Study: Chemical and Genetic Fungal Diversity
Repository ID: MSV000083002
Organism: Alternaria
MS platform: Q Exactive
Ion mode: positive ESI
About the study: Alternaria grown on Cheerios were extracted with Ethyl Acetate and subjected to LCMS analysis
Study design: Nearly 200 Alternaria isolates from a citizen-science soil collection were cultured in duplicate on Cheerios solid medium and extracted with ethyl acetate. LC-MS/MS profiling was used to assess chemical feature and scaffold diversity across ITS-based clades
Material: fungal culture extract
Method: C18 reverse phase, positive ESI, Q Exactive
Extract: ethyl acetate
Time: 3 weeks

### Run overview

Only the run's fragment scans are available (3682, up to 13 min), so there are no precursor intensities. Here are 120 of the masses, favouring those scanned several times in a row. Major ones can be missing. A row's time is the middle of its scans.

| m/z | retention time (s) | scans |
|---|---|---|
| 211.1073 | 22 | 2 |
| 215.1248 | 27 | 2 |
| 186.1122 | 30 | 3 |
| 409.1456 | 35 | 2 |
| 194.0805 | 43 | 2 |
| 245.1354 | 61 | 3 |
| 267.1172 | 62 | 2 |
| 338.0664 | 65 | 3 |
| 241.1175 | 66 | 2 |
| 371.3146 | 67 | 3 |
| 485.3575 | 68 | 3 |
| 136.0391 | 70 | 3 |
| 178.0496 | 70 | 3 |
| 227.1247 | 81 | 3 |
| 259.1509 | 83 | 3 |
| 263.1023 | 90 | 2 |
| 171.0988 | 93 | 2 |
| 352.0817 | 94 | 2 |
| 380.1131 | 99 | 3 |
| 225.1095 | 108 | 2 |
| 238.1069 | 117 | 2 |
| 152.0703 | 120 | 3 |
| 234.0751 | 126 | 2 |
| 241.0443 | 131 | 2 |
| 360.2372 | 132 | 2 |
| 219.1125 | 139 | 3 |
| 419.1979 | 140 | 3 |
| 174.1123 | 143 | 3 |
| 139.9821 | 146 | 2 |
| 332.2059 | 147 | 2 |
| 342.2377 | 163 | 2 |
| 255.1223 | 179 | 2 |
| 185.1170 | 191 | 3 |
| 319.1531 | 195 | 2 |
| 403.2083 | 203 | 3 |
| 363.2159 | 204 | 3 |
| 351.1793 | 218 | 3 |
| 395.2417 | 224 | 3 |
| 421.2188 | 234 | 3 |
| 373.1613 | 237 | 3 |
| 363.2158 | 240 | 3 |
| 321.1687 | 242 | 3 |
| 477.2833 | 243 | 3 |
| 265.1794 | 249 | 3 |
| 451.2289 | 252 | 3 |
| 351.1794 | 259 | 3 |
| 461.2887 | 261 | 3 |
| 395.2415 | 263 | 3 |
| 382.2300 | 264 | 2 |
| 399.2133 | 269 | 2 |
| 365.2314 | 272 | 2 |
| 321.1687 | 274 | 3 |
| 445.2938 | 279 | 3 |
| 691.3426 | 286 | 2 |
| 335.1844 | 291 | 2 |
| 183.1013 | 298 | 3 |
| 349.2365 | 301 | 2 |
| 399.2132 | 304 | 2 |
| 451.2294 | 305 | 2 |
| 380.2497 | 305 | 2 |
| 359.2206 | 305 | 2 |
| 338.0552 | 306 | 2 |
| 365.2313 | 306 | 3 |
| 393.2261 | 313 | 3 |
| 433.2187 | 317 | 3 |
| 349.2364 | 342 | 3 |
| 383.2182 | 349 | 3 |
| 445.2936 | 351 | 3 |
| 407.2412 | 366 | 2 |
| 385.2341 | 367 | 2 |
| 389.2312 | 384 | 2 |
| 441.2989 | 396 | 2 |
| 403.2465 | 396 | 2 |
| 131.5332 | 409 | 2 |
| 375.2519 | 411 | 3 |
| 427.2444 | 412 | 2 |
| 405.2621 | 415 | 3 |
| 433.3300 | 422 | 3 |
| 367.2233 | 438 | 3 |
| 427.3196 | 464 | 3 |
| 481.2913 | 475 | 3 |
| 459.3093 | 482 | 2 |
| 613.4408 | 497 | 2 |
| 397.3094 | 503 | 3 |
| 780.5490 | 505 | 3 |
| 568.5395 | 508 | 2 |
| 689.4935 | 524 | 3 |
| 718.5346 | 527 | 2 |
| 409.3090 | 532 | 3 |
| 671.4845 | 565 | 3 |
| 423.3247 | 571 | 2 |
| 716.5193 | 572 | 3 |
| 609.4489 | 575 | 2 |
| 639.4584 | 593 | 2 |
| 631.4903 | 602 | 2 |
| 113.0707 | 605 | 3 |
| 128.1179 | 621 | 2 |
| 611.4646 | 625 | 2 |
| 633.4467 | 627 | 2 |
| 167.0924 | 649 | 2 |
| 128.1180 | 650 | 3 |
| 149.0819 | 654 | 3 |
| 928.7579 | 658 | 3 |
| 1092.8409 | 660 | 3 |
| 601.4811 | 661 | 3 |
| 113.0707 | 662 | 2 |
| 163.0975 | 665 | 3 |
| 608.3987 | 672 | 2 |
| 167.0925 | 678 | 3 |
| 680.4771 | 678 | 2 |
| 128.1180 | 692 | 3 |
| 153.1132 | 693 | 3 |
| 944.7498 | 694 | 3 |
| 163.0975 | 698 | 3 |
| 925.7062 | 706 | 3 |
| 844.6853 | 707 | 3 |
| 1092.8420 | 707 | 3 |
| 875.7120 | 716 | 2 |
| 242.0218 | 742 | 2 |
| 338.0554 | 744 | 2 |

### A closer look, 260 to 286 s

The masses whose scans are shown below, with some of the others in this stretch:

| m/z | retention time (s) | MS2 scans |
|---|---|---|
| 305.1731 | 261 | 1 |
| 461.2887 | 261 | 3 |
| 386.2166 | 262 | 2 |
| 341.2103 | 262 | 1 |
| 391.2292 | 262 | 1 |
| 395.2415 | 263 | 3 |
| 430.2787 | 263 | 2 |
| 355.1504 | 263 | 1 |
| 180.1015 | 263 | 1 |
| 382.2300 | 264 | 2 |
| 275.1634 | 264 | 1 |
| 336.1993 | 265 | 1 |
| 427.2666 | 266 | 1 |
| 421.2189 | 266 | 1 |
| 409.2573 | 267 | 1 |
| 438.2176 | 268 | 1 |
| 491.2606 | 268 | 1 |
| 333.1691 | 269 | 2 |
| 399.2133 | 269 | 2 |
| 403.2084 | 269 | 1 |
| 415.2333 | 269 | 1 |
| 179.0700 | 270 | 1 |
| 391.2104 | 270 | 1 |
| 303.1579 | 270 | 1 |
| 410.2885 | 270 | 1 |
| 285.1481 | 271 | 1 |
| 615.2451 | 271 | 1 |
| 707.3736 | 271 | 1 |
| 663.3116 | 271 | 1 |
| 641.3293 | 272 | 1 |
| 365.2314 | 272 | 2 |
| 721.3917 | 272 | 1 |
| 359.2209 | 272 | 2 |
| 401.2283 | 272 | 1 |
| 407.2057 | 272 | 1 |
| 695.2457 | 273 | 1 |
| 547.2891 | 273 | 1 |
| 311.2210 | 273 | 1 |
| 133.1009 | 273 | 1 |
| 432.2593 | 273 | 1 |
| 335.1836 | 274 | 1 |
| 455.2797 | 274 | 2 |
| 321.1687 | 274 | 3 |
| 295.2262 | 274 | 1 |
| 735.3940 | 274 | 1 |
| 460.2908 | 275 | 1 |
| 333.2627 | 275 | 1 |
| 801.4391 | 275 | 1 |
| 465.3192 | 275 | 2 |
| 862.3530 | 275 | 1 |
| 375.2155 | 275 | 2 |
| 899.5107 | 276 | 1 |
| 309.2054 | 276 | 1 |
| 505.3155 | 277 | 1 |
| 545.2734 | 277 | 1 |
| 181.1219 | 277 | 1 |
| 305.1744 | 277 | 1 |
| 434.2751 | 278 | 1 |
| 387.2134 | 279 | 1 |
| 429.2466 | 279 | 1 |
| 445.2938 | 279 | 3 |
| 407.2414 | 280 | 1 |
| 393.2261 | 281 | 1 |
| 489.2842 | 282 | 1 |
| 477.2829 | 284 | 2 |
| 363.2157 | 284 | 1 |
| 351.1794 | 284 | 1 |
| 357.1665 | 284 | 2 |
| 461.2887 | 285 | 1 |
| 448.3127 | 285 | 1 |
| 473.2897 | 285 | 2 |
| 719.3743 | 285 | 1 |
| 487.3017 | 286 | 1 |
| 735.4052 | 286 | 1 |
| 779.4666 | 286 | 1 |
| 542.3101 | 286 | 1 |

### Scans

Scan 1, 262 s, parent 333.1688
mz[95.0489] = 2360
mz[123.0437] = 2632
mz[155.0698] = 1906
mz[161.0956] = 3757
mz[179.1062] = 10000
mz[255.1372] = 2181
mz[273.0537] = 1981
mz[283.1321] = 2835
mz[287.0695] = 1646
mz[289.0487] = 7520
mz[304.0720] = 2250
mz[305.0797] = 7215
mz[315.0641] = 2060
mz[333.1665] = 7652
Composition C19H25O5+; not identified further.
Peak formulas, by exact mass:
m/z 95.0489 C6H7O+
m/z 123.0437 C7H7O2+
m/z 155.0698 C8H11O3+
m/z 161.0956 C11H13O+
m/z 179.1062 C11H15O2+
m/z 255.1372 C17H19O2+ loss of C2H6O3
m/z 283.1321 C18H19O3+
m/z 333.1665 C19H25O5+ (precursor)

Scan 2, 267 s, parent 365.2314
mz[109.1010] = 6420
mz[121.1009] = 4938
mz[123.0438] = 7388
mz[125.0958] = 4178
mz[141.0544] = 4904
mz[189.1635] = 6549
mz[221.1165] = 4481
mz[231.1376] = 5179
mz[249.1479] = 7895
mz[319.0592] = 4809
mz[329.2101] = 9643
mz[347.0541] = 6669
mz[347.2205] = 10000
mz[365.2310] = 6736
Composition C21H33O5+; not identified further. Class: Prenol lipids.
Peak formulas, by exact mass:
m/z 109.1010 C8H13+
m/z 123.0438 C7H7O2+
m/z 125.0958 C8H13O+
m/z 141.0544 C7H9O3+
m/z 189.1635 C14H21+
m/z 221.1165 C13H17O3+
m/z 231.1376 C15H19O2+
m/z 249.1479 C15H21O3+
m/z 329.2101 C21H29O3+ loss of 2 H2O
m/z 347.2205 C21H31O4+ loss of H2O
m/z 365.2310 C21H33O5+ (precursor)

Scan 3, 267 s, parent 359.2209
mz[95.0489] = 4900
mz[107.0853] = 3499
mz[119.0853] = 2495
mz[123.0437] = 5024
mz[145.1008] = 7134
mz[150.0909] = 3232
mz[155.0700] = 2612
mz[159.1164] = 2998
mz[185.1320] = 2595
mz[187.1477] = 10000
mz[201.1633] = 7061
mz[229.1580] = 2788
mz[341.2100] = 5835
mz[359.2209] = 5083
Composition C22H31O4+; not identified further. Class: Prenol lipids.
Peak formulas, by exact mass:
m/z 95.0489 C6H7O+
m/z 107.0853 C8H11+
m/z 119.0853 C9H11+
m/z 123.0437 C7H7O2+
m/z 145.1008 C11H13+
m/z 155.0700 C8H11O3+
m/z 159.1164 C12H15+
m/z 185.1320 C14H17+
m/z 187.1477 C14H19+
m/z 201.1633 C15H21+
m/z 229.1580 C16H21O+
m/z 341.2100 C22H29O3+ loss of H2O
m/z 359.2209 C22H31O4+ (precursor)

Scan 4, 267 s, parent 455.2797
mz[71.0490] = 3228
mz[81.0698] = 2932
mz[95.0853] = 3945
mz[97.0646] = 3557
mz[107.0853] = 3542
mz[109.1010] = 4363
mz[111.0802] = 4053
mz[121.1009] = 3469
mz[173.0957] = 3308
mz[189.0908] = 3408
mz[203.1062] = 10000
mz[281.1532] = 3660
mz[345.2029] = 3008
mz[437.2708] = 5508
Low-mass fragments fit 111.0802 C7H11O+, 109.1010 C8H13+, 107.0853 C8H11+, 97.0646 C6H9O+, 95.0853 C7H11+, 81.0698 C6H9+, 71.0490 C4H7O+.

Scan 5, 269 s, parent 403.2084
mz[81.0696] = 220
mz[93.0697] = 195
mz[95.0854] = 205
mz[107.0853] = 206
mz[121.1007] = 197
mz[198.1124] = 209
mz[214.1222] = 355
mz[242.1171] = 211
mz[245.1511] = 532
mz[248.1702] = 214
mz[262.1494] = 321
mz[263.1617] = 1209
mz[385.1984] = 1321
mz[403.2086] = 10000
Ion C21H32NaO6+, likely [M+Na]+ of C21H32O6; structure open.
Peak formulas, by exact mass:
m/z 81.0696 C6H9+
m/z 93.0697 C7H9+
m/z 95.0854 C7H11+
m/z 107.0853 C8H11+
m/z 245.1511 C14H22NaO2+
m/z 263.1617 C14H24NaO3+
m/z 385.1984 C21H30NaO5+ loss of H2O
m/z 403.2086 C21H32NaO6+ (precursor)

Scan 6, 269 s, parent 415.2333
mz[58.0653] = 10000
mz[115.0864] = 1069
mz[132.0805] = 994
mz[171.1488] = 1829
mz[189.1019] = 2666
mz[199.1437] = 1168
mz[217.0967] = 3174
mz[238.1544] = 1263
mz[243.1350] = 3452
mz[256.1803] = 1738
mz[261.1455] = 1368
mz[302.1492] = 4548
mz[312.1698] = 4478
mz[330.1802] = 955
Level 3: C22H30N4O4 | [M+H]+ | Tentoxin or isomer | CC(C)CC1NC(=O)C(C)N(C)C(=O)CNC(=O)C(=Cc2ccccc2)N(C)C1=O.
Peak formulas, by exact mass:
m/z 58.0653 C3H8N+
m/z 115.0864 C5H11N2O+
m/z 132.0805 C9H10N+
m/z 171.1488 C9H19N2O+
m/z 189.1019 C11H13N2O+
m/z 199.1437 C10H19N2O2+
m/z 217.0967 C12H13N2O2+
m/z 238.1544 C12H20N3O2+
m/z 256.1803 C16H22N3+
m/z 302.1492 C16H20N3O3+
m/z 312.1698 C18H22N3O2+
m/z 330.1802 C18H24N3O3+ loss of C4H7NO

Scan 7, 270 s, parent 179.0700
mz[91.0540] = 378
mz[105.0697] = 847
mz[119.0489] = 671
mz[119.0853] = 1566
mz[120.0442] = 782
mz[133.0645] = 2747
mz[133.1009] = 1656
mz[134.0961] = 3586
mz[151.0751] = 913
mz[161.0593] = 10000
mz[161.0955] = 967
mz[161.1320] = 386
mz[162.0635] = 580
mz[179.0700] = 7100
Ion C10H11O3+, likely [M+H]+ of C10H10O3; structure open.
Peak formulas, by exact mass:
m/z 105.0697 C8H9+ loss of C2H2O3
m/z 119.0489 C8H7O+ loss of C2H4O2
m/z 133.0645 C9H9O+ loss of CH2O2
m/z 151.0751 C9H11O2+ loss of CO
m/z 161.0593 C10H9O2+ loss of H2O
m/z 179.0700 C10H11O3+ (precursor)

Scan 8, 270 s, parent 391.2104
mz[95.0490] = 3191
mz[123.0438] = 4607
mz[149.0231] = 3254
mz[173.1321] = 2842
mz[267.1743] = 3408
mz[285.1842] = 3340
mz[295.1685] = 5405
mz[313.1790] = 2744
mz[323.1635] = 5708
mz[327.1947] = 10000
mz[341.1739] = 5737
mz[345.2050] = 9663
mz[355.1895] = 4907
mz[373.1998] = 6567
Composition C22H31O6+; not identified further.
Peak formulas, by exact mass:
m/z 95.0490 C6H7O+
m/z 123.0438 C7H7O2+
m/z 149.0231 C8H5O3+
m/z 173.1321 C13H17+
m/z 267.1743 C19H23O+
m/z 285.1842 C19H25O2+
m/z 295.1685 C20H23O2+
m/z 313.1790 C20H25O3+ loss of C2H6O3
m/z 323.1635 C21H23O3+
m/z 327.1947 C21H27O3+ loss of CH2O2 + H2O
m/z 341.1739 C21H25O4+
m/z 345.2050 C21H29O4+ loss of CH2O2
m/z 355.1895 C22H27O4+ loss of 2 H2O
m/z 373.1998 C22H29O5+ loss of H2O

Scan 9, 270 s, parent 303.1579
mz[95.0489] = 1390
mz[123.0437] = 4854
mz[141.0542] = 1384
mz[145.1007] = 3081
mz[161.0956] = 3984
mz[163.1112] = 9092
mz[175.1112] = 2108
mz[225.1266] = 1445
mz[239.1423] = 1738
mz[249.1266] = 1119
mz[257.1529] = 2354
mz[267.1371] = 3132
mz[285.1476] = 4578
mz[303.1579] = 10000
Composition C18H23O4+; not identified further.
Peak formulas, by exact mass:
m/z 95.0489 C6H7O+
m/z 123.0437 C7H7O2+
m/z 141.0542 C7H9O3+
m/z 145.1007 C11H13+
m/z 161.0956 C11H13O+
m/z 163.1112 C11H15O+
m/z 175.1112 C12H15O+
m/z 225.1266 C16H17O+ loss of C2H6O3
m/z 239.1423 C17H19O+ loss of CH2O2 + H2O
m/z 249.1266 C18H17O+ loss of 3 H2O
m/z 257.1529 C17H21O2+ loss of CH2O2
m/z 267.1371 C18H19O2+ loss of 2 H2O
m/z 285.1476 C18H21O3+ loss of H2O
m/z 303.1579 C18H23O4+ (precursor)

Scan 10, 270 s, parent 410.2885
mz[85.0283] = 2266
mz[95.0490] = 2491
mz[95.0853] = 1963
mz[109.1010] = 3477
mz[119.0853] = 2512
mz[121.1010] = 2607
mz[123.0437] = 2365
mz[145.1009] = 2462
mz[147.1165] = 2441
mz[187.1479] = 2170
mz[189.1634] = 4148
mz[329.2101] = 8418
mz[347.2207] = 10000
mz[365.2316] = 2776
Ion C23H40NO5+, likely [M+NH4]+ of C23H36O5; structure open. Class: Prenol lipids.
Peak formulas, by exact mass:
m/z 85.0283 C4H5O2+
m/z 95.0490 C6H7O+
m/z 95.0853 C7H11+
m/z 109.1010 C8H13+
m/z 119.0853 C9H11+
m/z 123.0437 C7H7O2+
m/z 145.1009 C11H13+
m/z 187.1479 C14H19+
m/z 189.1634 C14H21+
m/z 329.2101 C21H29O3+
m/z 347.2207 C21H31O4+
m/z 365.2316 C21H33O5+ loss of C2H7N

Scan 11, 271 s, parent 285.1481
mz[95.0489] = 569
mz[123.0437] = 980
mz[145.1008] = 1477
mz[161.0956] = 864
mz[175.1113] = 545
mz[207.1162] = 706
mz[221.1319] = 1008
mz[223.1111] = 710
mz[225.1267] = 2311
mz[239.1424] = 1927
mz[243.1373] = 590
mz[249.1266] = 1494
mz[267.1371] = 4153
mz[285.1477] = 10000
Composition C18H21O3+; not identified further.
Peak formulas, by exact mass:
m/z 95.0489 C6H7O+
m/z 123.0437 C7H7O2+
m/z 145.1008 C11H13+
m/z 161.0956 C11H13O+
m/z 175.1113 C12H15O+
m/z 207.1162 C16H15+ loss of C2H6O3
m/z 221.1319 C17H17+ loss of CH2O2 + H2O
m/z 223.1111 C16H15O+ loss of C2H6O2
m/z 225.1267 C16H17O+ loss of C2H4O2
m/z 239.1424 C17H19O+ loss of CH2O2
m/z 243.1373 C16H19O2+ loss of C2H2O
m/z 249.1266 C18H17O+ loss of 2 H2O
m/z 267.1371 C18H19O2+ loss of H2O
m/z 285.1477 C18H21O3+ (precursor)

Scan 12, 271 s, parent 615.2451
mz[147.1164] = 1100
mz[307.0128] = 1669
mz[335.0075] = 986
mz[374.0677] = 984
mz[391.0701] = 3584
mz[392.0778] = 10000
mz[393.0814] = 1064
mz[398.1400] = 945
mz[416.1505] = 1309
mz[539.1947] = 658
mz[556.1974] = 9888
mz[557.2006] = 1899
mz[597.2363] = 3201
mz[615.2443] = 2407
Tentative formulas, best first: C36H34F3N2O4+, score 0.88. The first would be C36H33F3N2O4 as [M+H]+. Under C36H34F3N2O4+: peaks explained: 597.2363 C36H32F3N2O3+, 539.1947 C33H26F3N2O2+.

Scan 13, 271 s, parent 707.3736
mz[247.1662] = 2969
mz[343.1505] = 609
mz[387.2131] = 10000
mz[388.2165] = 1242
Tentative formulas, best first: C39H56NaO10+, score 0.33.

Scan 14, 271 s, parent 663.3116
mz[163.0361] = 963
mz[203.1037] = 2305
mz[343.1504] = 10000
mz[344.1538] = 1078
Composition C36H48NaO10+; not identified further.
Peak formulas, by exact mass:
m/z 163.0361 C7H8NaO3+
m/z 203.1037 C11H16NaO2+
m/z 343.1504 C18H24NaO5+

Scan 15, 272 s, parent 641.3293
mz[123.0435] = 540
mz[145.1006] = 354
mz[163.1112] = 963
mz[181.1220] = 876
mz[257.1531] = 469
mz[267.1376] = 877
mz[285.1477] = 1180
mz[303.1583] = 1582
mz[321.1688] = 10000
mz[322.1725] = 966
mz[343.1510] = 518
Composition C36H49O10+; not identified further.
Peak formulas, by exact mass:
m/z 123.0435 C7H7O2+
m/z 163.1112 C11H15O+
m/z 181.1220 C11H17O2+
m/z 257.1531 C17H21O2+
m/z 267.1376 C18H19O2+
m/z 285.1477 C18H21O3+
m/z 303.1583 C18H23O4+
m/z 321.1688 C18H25O5+

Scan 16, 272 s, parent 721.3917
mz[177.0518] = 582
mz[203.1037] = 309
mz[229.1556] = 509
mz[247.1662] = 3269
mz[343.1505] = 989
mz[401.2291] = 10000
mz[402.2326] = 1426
Tentative composition C42H57O10+. A better scan would help confirm this.

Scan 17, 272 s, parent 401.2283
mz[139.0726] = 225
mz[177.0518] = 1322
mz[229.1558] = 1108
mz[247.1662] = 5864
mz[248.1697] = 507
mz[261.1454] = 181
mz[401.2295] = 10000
Ion C22H34NaO5+, likely [M+Na]+ of C22H34O5; structure open. Class: Prenol lipids.
Peak formulas, by exact mass:
m/z 177.0518 C8H10NaO3+
m/z 229.1558 C14H22NaO+
m/z 247.1662 C14H24NaO2+
m/z 401.2295 C22H34NaO5+ (precursor)
Possible structures for C22H34O5 [M+Na]+ (probability):
Tricycloalternarene 7b, COC1CCC2=C(CC3C(C(C)CCC(O)C(C)(C)O)=CCC3(C)O2)C1=O, p=0.09
Tricycloalternarene 7a, COC1CCC(=O)C2=C1OC1(C)CC=C(C(C)CCC(O)C(C)(C)O)C1C2, p=0.07
other, p=0.84

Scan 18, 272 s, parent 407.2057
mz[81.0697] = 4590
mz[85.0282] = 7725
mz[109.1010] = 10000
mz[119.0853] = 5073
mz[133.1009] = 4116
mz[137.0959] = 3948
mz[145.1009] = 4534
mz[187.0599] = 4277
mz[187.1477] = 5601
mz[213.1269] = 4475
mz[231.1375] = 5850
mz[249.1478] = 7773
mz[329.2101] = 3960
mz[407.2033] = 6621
Ion C22H31O7+, likely [M+H]+ of C22H30O7; structure open.
Peak formulas, by exact mass:
m/z 81.0697 C6H9+
m/z 85.0282 C4H5O2+
m/z 109.1010 C8H13+
m/z 119.0853 C9H11+
m/z 137.0959 C9H13O+
m/z 145.1009 C11H13+
m/z 187.0599 C8H11O5+
m/z 187.1477 C14H19+
m/z 213.1269 C15H17O+
m/z 231.1375 C15H19O2+
m/z 249.1478 C15H21O3+
m/z 329.2101 C21H29O3+ loss of CH2O4
m/z 407.2033 C22H31O7+ (precursor)

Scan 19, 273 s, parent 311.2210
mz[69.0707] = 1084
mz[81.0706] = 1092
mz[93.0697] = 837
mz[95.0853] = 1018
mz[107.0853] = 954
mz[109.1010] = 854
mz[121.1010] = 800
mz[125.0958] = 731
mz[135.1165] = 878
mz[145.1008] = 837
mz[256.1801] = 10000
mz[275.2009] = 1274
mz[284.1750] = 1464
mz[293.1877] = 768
Composition C18H31O4+; not identified further. A better scan would help confirm this.

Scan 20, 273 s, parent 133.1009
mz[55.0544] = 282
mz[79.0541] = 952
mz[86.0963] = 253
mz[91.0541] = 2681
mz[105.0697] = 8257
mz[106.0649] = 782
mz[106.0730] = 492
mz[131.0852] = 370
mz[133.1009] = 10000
Composition C10H13+; not identified further.
Peak formulas, by exact mass:
m/z 79.0541 C6H7+ loss of C4H6
m/z 91.0541 C7H7+ loss of C3H6
m/z 105.0697 C8H9+ loss of C2H4

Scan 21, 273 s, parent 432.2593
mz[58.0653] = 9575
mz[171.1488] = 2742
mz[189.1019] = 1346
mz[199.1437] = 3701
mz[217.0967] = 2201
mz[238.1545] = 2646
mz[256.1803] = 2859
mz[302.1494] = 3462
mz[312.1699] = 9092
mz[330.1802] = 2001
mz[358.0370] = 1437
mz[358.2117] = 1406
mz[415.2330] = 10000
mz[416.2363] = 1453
Elutes with scan 6, and together they fit one molecule, C22H30N4O4, as [M+H]+ there and [M+NH4]+ here. Tentatively Tentoxin, CC(C)CC1NC(=O)C(C)N(C)C(=O)CNC(=O)C(=Cc2ccccc2)N(C)C1=O or a related isomer (C22H30N4O4, [M+NH4]+).
Peak formulas, by exact mass:
m/z 58.0653 C3H8N+
m/z 171.1488 C9H19N2O+
m/z 189.1019 C11H13N2O+
m/z 199.1437 C10H19N2O2+
m/z 217.0967 C12H13N2O2+
m/z 238.1545 C12H20N3O2+
m/z 256.1803 C16H22N3+
m/z 302.1494 C16H20N3O3+
m/z 312.1699 C18H22N3O2+
m/z 330.1802 C18H24N3O3+
m/z 358.2117 C20H28N3O3+ loss of C2H6N2O
m/z 415.2330 C22H31N4O4+ loss of NH3

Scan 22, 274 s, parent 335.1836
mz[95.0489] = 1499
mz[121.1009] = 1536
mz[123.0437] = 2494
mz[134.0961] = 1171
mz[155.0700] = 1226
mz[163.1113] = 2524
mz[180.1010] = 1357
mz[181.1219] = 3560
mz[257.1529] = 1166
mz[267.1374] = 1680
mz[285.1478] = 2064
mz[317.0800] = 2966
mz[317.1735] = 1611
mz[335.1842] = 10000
Ion C19H27O5+, likely [M+H]+ of C19H26O5; structure open.
Peak formulas, by exact mass:
m/z 95.0489 C6H7O+
m/z 123.0437 C7H7O2+
m/z 155.0700 C8H11O3+
m/z 163.1113 C11H15O+
m/z 181.1219 C11H17O2+
m/z 257.1529 C17H21O2+ loss of C2H6O3
m/z 267.1374 C18H19O2+
m/z 285.1478 C18H21O3+
m/z 317.1735 C19H25O4+ loss of H2O
m/z 335.1842 C19H27O5+ (precursor)
Possible structures for C19H26O5 [M+H]+ (probability):
Methyl nortricycloalternarate, COC(=O)CCC(C)C1=CCC2(C)OC3=C(CC12)C(=O)CCC3O, p=0.06
COC1CCC(=O)C2=C1OC1(C)CC=C(C(C)CCC(=O)O)C1C2 (in silico), p=0.04
other, p=0.90

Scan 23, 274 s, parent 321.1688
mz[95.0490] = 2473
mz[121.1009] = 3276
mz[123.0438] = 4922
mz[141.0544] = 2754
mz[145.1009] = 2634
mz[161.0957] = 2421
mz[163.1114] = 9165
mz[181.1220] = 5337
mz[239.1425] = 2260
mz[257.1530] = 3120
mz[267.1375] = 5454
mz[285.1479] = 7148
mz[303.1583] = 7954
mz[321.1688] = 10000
Composition C18H25O5+; not identified further.
Peak formulas, by exact mass:
m/z 95.0490 C6H7O+
m/z 123.0438 C7H7O2+
m/z 141.0544 C7H9O3+
m/z 145.1009 C11H13+
m/z 161.0957 C11H13O+
m/z 163.1114 C11H15O+
m/z 181.1220 C11H17O2+
m/z 239.1425 C17H19O+
m/z 257.1530 C17H21O2+ loss of CH2O2 + H2O
m/z 267.1375 C18H19O2+ loss of 3 H2O
m/z 285.1479 C18H21O3+ loss of 2 H2O
m/z 303.1583 C18H23O4+ loss of H2O
m/z 321.1688 C18H25O5+ (precursor)

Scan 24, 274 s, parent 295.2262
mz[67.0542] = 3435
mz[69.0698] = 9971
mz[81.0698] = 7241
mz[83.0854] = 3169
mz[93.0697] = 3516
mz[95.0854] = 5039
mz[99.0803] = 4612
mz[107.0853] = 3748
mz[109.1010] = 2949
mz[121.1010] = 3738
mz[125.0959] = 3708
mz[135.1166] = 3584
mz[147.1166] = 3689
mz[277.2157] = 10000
Composition C18H31O3+; not identified further.
Peak formulas, by exact mass:
m/z 67.0542 C5H7+
m/z 69.0698 C5H9+
m/z 81.0698 C6H9+
m/z 83.0854 C6H11+
m/z 93.0697 C7H9+
m/z 95.0854 C7H11+
m/z 99.0803 C6H11O+
m/z 107.0853 C8H11+
m/z 109.1010 C8H13+
m/z 125.0959 C8H13O+
m/z 135.1166 C10H15+
m/z 277.2157 C18H29O2+ loss of H2O

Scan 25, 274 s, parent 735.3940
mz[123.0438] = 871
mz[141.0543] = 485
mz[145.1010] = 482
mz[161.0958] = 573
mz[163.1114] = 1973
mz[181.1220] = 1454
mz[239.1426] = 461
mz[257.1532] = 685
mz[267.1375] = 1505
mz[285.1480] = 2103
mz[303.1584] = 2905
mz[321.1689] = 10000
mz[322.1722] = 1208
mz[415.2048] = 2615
Low-mass fragments fit 163.1114 C11H15O+, 123.0438 C7H7O2+.

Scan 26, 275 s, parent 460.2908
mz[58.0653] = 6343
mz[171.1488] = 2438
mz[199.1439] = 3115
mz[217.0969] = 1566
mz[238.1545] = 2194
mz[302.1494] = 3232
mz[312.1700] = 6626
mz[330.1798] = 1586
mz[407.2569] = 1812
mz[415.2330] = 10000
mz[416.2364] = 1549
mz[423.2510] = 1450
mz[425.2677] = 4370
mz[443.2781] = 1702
Tentative formulas, best first: C24H38N5O4+, score 0.14. Losses from the precursor: C2H7N to 415.2330. Low-mass fragments fit 171.1488 C9H19N2O+, 58.0653 C3H8N+.

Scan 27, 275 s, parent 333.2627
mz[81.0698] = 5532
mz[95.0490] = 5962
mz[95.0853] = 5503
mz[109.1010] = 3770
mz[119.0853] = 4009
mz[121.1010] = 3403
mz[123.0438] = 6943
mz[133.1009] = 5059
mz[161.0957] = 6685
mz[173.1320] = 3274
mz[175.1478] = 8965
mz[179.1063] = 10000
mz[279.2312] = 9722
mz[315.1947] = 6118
Ion C18H37O5+, likely [M+H]+ of C18H36O5; structure open. Class: Fatty Acyls.
Peak formulas, by exact mass:
m/z 81.0698 C6H9+
m/z 95.0490 C6H7O+
m/z 95.0853 C7H11+
m/z 109.1010 C8H13+
m/z 119.0853 C9H11+
m/z 123.0438 C7H7O2+
m/z 161.0957 C11H13O+
m/z 173.1320 C13H17+
m/z 175.1478 C13H19+
m/z 179.1063 C11H15O2+
m/z 279.2312 C18H31O2+ loss of 3 H2O

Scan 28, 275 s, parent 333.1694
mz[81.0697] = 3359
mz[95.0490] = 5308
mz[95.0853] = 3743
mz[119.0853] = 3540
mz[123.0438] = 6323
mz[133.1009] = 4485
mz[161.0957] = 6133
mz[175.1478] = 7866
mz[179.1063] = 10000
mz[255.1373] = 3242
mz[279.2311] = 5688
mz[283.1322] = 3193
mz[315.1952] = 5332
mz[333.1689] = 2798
Composition C19H25O5+; not identified further.
Peak formulas, by exact mass:
m/z 81.0697 C6H9+
m/z 95.0490 C6H7O+
m/z 95.0853 C7H11+
m/z 119.0853 C9H11+
m/z 123.0438 C7H7O2+
m/z 161.0957 C11H13O+
m/z 175.1478 C13H19+
m/z 179.1063 C11H15O2+
m/z 255.1373 C17H19O2+ loss of C2H6O3
m/z 283.1322 C18H19O3+
m/z 333.1689 C19H25O5+ (precursor)

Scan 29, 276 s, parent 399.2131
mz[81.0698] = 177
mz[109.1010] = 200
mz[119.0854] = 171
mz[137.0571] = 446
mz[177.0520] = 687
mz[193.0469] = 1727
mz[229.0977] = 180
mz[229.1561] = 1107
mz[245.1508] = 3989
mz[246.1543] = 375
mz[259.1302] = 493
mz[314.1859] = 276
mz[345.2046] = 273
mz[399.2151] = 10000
Ion C22H32NaO5+, likely [M+Na]+ of C22H32O5; structure open.
Peak formulas, by exact mass:
m/z 81.0698 C6H9+
m/z 109.1010 C8H13+
m/z 119.0854 C9H11+
m/z 137.0571 C6H10NaO2+
m/z 177.0520 C8H10NaO3+
m/z 193.0469 C8H10NaO4+
m/z 229.1561 C14H22NaO+
m/z 245.1508 C14H22NaO2+
m/z 259.1302 C14H20NaO3+
m/z 345.2046 C21H29O4+ loss of CH3NaO
m/z 399.2151 C22H32NaO5+ (precursor)

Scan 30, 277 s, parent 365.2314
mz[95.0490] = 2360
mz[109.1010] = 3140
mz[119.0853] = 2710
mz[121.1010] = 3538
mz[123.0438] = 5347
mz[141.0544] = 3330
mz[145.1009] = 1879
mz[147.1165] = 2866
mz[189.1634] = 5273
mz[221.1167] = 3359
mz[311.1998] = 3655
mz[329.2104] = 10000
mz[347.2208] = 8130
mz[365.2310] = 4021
Composition C21H33O5+; not identified further.
Peak formulas, by exact mass:
m/z 95.0490 C6H7O+
m/z 109.1010 C8H13+
m/z 119.0853 C9H11+
m/z 123.0438 C7H7O2+
m/z 141.0544 C7H9O3+
m/z 145.1009 C11H13+
m/z 189.1634 C14H21+
m/z 221.1167 C13H17O3+
m/z 311.1998 C21H27O2+ loss of 3 H2O
m/z 329.2104 C21H29O3+ loss of 2 H2O
m/z 347.2208 C21H31O4+ loss of H2O
m/z 365.2310 C21H33O5+ (precursor)

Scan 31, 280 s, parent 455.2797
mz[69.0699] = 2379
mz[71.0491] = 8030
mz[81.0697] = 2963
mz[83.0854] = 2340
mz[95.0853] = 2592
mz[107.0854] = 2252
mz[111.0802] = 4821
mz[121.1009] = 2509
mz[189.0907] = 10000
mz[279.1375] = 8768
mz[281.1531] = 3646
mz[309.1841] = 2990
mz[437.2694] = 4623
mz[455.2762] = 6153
Composition C28H39O5+; not identified further.
Peak formulas, by exact mass:
m/z 69.0699 C5H9+
m/z 71.0491 C4H7O+
m/z 81.0697 C6H9+
m/z 83.0854 C6H11+
m/z 95.0853 C7H11+
m/z 107.0854 C8H11+
m/z 111.0802 C7H11O+
m/z 189.0907 C12H13O2+
m/z 279.1375 C19H19O2+
m/z 281.1531 C19H21O2+
m/z 309.1841 C21H25O2+
m/z 455.2762 C28H39O5+ (precursor)

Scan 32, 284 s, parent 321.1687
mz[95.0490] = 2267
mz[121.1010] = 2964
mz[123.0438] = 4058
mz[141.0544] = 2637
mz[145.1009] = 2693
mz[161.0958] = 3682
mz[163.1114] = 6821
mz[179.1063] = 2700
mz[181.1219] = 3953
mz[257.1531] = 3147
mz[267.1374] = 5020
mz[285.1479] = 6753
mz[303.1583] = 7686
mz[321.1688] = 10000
Composition C18H25O5+; not identified further.
Peak formulas, by exact mass:
m/z 95.0490 C6H7O+
m/z 123.0438 C7H7O2+
m/z 141.0544 C7H9O3+
m/z 145.1009 C11H13+
m/z 161.0958 C11H13O+
m/z 163.1114 C11H15O+
m/z 179.1063 C11H15O2+
m/z 181.1219 C11H17O2+
m/z 257.1531 C17H21O2+ loss of CH2O2 + H2O
m/z 267.1374 C18H19O2+ loss of 3 H2O
m/z 285.1479 C18H21O3+ loss of 2 H2O
m/z 303.1583 C18H23O4+ loss of H2O
m/z 321.1688 C18H25O5+ (precursor)

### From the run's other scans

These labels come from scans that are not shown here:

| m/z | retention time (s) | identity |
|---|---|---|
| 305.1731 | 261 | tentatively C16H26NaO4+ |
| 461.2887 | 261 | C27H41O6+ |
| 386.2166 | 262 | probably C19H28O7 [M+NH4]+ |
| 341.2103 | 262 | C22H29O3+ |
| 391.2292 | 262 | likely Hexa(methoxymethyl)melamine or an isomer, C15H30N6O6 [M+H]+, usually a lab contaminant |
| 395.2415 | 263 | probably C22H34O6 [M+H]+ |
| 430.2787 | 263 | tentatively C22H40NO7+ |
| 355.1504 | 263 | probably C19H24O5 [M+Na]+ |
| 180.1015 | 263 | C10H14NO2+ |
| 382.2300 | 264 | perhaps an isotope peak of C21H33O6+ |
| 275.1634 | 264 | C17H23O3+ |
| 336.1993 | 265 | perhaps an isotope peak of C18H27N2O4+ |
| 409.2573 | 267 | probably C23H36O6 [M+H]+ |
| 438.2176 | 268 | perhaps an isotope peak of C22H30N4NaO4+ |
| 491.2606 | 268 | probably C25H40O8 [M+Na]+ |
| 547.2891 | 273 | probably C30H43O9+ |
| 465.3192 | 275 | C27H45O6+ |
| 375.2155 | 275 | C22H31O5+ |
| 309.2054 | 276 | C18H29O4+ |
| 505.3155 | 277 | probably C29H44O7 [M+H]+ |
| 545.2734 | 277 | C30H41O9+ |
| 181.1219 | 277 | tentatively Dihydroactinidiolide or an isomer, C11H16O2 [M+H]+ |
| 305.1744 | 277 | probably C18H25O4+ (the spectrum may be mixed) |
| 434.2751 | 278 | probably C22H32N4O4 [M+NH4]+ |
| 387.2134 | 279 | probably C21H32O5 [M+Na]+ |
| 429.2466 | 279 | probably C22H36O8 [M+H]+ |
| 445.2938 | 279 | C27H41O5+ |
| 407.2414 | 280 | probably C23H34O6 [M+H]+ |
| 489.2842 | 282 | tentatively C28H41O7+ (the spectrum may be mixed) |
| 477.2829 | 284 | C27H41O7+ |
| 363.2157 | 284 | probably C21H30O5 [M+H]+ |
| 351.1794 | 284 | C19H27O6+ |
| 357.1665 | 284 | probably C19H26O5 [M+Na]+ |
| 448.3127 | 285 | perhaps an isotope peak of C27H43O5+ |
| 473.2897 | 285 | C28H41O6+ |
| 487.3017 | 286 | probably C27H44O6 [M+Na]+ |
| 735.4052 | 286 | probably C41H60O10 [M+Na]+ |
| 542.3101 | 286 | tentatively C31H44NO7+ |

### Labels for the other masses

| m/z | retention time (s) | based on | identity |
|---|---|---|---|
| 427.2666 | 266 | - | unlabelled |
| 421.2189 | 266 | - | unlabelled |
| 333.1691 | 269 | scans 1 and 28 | C19H25O5+ |
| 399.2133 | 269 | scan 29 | probably C22H32O5 [M+Na]+ |
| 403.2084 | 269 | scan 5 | probably C21H32O6 [M+Na]+ |
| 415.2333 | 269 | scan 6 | tentatively Tentoxin or an isomer, C22H30N4O4 [M+H]+ |
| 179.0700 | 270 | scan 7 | probably C10H10O3 [M+H]+ |
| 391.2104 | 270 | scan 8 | C22H31O6+ |
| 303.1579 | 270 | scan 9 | C18H23O4+ |
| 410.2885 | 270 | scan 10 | probably C23H36O5 [M+NH4]+ |
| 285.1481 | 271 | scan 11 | C18H21O3+ |
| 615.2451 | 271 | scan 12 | unlabelled |
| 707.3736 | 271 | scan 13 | unlabelled |
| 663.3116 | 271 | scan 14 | C36H48NaO10+ |
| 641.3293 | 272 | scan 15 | C36H49O10+ |
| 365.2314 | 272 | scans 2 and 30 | C21H33O5+ |
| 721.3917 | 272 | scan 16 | tentatively C42H57O10+ |
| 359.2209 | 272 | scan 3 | C22H31O4+ |
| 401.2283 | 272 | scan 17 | probably C22H34O5 [M+Na]+ |
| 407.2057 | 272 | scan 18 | probably C22H30O7 [M+H]+ |
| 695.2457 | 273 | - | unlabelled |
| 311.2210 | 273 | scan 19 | probably C18H31O4+ |
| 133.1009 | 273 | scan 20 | C10H13+ |
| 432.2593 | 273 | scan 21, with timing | probably [M+NH4]+ of the molecule that gives 415.2333 (tentatively Tentoxin or an isomer) |
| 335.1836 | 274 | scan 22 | probably C19H26O5 [M+H]+ |
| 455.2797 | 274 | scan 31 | C28H39O5+ |
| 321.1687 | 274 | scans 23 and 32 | C18H25O5+ |
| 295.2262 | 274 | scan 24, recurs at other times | C18H31O3+ (perhaps background, or a peak's tail) |
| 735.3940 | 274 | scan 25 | unlabelled |
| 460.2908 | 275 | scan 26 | unlabelled |
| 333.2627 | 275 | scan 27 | probably C18H36O5 [M+H]+ |
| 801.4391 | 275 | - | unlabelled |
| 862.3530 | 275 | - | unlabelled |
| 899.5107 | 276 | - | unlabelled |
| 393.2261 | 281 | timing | probably [M+H-2H2O]+ of the molecule that gives 429.2466 (C22H36O8) |
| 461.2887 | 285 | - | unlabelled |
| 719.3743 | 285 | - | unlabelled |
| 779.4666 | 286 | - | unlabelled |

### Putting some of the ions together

- At 269 s, 2 masses probably come from one molecule, tentatively Tentoxin or an isomer (C22H30N4O4): 415.2333 [M+H]+ and 432.2593 [M+NH4]+.
- At 279 s, 2 masses probably come from one molecule, C22H36O8: 429.2466 [M+H]+ and 393.2261 [M+H-2H2O]+.